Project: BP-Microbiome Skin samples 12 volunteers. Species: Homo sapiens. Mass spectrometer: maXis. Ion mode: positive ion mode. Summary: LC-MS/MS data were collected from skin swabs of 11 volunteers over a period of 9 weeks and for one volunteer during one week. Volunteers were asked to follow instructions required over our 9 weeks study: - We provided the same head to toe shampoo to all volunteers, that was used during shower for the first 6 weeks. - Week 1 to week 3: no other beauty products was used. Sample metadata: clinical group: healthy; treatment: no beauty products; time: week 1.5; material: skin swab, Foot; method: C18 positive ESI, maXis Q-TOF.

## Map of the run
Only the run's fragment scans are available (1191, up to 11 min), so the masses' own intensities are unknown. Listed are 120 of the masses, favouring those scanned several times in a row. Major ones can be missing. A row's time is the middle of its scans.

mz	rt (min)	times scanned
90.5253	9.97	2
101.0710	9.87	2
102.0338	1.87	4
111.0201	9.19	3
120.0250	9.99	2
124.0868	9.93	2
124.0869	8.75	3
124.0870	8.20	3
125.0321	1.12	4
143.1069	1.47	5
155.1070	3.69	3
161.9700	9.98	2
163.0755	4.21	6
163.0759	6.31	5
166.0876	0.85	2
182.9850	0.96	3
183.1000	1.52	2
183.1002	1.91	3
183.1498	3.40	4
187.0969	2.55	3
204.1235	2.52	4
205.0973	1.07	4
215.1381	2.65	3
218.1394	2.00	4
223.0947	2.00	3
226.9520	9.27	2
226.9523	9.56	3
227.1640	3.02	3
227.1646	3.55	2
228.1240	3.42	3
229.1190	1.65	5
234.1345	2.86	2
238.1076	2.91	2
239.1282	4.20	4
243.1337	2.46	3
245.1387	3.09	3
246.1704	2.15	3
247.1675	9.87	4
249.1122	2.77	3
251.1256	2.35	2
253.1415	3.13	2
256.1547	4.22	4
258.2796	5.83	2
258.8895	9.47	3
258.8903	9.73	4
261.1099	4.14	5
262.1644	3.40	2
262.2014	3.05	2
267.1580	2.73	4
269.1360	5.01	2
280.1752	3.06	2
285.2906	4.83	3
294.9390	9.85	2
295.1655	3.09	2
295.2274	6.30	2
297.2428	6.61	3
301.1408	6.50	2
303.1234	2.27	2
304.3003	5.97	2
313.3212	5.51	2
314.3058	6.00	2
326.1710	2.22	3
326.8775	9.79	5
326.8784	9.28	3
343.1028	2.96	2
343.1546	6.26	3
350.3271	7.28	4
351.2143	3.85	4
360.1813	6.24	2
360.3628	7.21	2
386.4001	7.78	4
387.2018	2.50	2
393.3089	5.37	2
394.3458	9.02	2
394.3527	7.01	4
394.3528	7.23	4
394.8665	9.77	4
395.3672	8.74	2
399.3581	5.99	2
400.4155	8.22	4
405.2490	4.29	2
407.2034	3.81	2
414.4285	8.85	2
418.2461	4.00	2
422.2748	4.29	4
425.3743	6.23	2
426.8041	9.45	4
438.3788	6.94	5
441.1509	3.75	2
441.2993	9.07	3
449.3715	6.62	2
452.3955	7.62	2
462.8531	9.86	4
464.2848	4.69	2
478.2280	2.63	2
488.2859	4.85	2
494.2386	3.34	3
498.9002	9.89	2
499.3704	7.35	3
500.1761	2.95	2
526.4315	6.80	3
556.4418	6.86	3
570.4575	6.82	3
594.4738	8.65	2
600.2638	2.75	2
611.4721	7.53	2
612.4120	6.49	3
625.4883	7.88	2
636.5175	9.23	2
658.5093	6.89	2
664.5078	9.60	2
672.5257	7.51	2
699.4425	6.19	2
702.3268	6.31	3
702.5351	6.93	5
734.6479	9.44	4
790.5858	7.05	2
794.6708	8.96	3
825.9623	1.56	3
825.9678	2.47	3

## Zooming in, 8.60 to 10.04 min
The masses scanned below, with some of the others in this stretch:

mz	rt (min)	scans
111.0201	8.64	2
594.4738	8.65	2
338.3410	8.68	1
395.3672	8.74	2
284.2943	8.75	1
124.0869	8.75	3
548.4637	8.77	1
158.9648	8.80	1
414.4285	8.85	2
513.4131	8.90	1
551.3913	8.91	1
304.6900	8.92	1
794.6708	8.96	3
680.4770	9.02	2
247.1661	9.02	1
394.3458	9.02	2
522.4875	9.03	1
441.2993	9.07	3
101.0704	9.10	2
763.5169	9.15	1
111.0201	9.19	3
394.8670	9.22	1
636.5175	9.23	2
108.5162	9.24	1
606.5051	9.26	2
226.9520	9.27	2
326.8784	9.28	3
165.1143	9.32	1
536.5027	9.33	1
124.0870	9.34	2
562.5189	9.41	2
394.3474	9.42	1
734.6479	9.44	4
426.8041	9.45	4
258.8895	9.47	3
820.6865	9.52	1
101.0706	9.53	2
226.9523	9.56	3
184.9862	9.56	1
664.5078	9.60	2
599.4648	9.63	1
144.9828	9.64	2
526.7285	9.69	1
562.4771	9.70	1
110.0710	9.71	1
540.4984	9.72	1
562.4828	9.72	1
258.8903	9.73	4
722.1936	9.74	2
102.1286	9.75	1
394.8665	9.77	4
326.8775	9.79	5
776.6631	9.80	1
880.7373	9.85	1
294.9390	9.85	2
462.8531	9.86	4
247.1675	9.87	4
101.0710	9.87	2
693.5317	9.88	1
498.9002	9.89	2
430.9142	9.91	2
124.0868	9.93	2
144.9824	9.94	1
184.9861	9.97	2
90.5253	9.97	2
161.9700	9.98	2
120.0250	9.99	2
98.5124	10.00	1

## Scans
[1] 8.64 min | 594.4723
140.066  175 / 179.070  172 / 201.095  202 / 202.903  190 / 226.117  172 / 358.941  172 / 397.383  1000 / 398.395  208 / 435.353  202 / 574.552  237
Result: Ion formula probably C35H64NO6+. Some main peaks are unassigned, so the spectrum may be mixed.

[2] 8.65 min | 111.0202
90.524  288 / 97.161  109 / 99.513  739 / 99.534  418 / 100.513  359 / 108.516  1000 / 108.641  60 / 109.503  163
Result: Ion formula probably C2H8O3P+. A better scan would help confirm this. Some main peaks are unassigned, so the spectrum may be mixed.

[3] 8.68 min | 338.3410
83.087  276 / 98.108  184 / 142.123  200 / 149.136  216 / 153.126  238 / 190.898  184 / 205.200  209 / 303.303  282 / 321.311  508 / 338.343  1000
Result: Ion formula probably C22H44NO+.

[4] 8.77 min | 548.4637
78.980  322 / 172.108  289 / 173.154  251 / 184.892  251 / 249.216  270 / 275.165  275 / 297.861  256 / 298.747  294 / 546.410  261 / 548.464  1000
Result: Composition C32H63NNaO4+; not identified further. Another ion of the same compound would help confirm this. Some main peaks are unassigned, so the spectrum may be mixed.

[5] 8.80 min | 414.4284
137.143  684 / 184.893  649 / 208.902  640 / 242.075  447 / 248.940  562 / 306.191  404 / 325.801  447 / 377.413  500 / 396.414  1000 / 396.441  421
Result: Ion formula probably C26H56NO2+. A better scan would help confirm this. Some main peaks are unassigned, so the spectrum may be mixed.

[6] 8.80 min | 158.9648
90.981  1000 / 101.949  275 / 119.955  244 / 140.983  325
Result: Likely salt cluster ion. A better scan would help confirm this.

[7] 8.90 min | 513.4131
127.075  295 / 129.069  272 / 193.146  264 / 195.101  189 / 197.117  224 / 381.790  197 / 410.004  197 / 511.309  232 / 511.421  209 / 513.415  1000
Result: Composition C28H58NaO6+; not identified further. Another ion of the same compound would help confirm this.

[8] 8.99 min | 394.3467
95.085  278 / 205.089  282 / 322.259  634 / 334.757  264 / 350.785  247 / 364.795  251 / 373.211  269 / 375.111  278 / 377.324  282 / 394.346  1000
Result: Ion formula probably C28H44N+. Some main peaks are unassigned, so the spectrum may be mixed.

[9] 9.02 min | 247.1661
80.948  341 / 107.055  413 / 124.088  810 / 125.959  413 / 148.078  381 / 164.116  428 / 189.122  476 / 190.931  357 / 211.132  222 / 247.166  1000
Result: Possibly a dimer of the ion at 124.088. Ranked ion formulas (unconfirmed): C11H23N2O4+, score 0.10.

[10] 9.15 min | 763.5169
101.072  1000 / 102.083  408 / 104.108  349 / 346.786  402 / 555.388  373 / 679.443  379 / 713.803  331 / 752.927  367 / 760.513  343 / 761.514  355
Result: By mass alone: 104.108 C5H14NO+. Possible markers: 104.108 (choline).

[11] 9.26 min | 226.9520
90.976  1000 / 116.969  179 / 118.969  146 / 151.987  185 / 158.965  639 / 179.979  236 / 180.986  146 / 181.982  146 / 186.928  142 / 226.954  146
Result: Likely salt cluster ion. A better scan would help confirm this.

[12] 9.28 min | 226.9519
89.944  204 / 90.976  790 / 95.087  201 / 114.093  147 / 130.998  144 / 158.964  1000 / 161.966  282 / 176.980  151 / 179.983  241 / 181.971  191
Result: Likely salt cluster ion. A better scan would help confirm this.

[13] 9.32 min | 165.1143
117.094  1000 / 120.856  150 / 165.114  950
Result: Ion formula probably C8H13N4+. A better scan would help confirm this.

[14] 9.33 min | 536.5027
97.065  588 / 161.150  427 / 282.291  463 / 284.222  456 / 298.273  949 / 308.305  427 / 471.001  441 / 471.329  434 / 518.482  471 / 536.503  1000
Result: Ion formula probably C34H66NO3+. A better scan would help confirm this. Some main peaks are unassigned, so the spectrum may be mixed.

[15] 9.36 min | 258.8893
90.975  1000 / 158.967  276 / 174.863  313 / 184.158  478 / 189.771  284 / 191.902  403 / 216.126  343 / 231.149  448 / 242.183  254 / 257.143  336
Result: Likely inorganic or metal-containing ion. A better scan would help confirm this.

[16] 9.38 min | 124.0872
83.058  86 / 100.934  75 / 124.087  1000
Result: Composition C6H10N3+; not identified further. A better scan would help confirm this.

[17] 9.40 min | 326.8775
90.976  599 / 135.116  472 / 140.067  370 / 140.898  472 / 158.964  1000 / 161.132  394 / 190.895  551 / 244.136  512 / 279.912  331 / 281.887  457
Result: Probably not a sample metabolite as such: salt cluster ion, C2H4O4Cl2F3Na3K+. A better scan would help confirm this.

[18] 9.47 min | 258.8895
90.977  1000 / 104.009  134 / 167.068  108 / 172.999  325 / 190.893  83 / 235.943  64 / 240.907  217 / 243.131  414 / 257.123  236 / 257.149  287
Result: Likely inorganic or metal-containing ion. A better scan would help confirm this.

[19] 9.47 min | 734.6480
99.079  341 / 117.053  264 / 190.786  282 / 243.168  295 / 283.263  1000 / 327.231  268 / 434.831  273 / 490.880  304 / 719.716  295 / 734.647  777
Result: By mass alone: 117.053 C5H9O3+.

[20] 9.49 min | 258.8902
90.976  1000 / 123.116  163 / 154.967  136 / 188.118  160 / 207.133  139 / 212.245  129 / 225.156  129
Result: Likely inorganic or metal-containing ion. A better scan would help confirm this.

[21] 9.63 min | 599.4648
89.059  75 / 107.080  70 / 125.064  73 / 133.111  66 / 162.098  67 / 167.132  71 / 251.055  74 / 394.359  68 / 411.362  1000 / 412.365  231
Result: By mass alone: 107.080 C3H11N2O2+, 89.059 C4H9O2+.

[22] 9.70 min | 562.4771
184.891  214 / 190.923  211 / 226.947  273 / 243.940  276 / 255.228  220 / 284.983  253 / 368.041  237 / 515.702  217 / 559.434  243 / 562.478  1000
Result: Ion formula probably C33H65NNaO4+. Another ion of the same compound would help confirm this. Some main peaks are unassigned, so the spectrum may be mixed.

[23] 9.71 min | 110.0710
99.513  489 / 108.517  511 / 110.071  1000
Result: Ion formula probably C5H8N3+. A better scan would help confirm this.

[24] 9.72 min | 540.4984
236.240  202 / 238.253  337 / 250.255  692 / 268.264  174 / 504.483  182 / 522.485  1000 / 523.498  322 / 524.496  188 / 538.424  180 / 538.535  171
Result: Composition C33H66NO4+; not identified further.

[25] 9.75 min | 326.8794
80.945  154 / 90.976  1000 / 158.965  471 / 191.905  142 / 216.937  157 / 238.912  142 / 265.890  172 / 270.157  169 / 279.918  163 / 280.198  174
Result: Likely inorganic or metal-containing ion. A better scan would help confirm this.

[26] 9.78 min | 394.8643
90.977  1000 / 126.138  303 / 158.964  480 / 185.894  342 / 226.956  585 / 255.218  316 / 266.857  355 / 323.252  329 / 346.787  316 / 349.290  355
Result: No confident match or formula.

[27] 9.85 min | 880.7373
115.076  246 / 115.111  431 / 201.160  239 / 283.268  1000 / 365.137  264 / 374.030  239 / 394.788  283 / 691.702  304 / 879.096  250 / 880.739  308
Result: Ion formula probably C56H98NO6+. Some main peaks are unassigned, so the spectrum may be mixed.

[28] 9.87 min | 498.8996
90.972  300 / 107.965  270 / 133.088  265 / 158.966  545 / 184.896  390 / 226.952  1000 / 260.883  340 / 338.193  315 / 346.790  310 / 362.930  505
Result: Likely salt cluster ion. A better scan would help confirm this.

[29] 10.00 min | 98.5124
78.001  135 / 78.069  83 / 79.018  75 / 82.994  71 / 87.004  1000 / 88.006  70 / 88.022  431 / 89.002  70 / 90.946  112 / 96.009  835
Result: Not annotated.

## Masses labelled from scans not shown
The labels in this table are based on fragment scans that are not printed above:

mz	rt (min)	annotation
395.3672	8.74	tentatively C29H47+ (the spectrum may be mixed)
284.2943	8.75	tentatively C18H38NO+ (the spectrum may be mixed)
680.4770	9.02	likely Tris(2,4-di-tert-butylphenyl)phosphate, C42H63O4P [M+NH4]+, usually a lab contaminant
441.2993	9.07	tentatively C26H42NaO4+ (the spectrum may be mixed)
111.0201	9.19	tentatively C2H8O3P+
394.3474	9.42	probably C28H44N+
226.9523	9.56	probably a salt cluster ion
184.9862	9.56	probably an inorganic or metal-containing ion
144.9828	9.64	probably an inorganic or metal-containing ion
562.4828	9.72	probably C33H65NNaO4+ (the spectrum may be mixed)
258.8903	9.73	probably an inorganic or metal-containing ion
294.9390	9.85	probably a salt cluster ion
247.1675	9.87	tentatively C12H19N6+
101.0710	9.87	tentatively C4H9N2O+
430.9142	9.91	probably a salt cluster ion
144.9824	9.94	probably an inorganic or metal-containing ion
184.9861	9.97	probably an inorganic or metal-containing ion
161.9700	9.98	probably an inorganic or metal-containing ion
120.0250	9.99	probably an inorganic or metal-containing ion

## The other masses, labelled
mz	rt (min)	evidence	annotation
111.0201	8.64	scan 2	tentatively C2H8O3P+ (the spectrum may be mixed)
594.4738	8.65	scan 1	tentatively C35H64NO6+ (the spectrum may be mixed)
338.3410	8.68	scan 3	tentatively C22H44NO+
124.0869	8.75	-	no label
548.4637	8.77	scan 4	probably C32H63NNaO4+ (the spectrum may be mixed)
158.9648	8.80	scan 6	probably a salt cluster ion
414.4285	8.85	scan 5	tentatively C26H56NO2+ (the spectrum may be mixed)
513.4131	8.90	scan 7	probably C28H58NaO6+
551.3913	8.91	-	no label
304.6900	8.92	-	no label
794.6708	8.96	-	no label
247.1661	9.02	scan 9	no label
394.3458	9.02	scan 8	tentatively C28H44N+ (the spectrum may be mixed)
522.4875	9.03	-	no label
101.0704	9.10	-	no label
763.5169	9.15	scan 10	no label
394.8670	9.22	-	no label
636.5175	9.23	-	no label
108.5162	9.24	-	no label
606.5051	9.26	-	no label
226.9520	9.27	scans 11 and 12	probably a salt cluster ion
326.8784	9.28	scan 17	probably a salt cluster ion
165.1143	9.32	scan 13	tentatively C8H13N4+
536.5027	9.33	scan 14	tentatively C34H66NO3+ (the spectrum may be mixed)
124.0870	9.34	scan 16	probably C6H10N3+
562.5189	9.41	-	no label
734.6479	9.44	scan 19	no label
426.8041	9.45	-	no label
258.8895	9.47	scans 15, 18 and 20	probably an inorganic or metal-containing ion
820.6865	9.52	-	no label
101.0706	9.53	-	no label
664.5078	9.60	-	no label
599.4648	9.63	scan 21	no label
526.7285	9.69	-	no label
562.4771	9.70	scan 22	tentatively C33H65NNaO4+ (the spectrum may be mixed)
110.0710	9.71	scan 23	tentatively C5H8N3+
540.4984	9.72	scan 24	probably C33H66NO4+
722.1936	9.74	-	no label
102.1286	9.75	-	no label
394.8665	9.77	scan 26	no label
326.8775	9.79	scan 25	probably an inorganic or metal-containing ion
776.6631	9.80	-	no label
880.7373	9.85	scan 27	tentatively C56H98NO6+ (the spectrum may be mixed)
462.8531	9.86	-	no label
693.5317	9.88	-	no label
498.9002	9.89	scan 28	probably a salt cluster ion
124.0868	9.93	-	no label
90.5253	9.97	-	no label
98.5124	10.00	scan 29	no label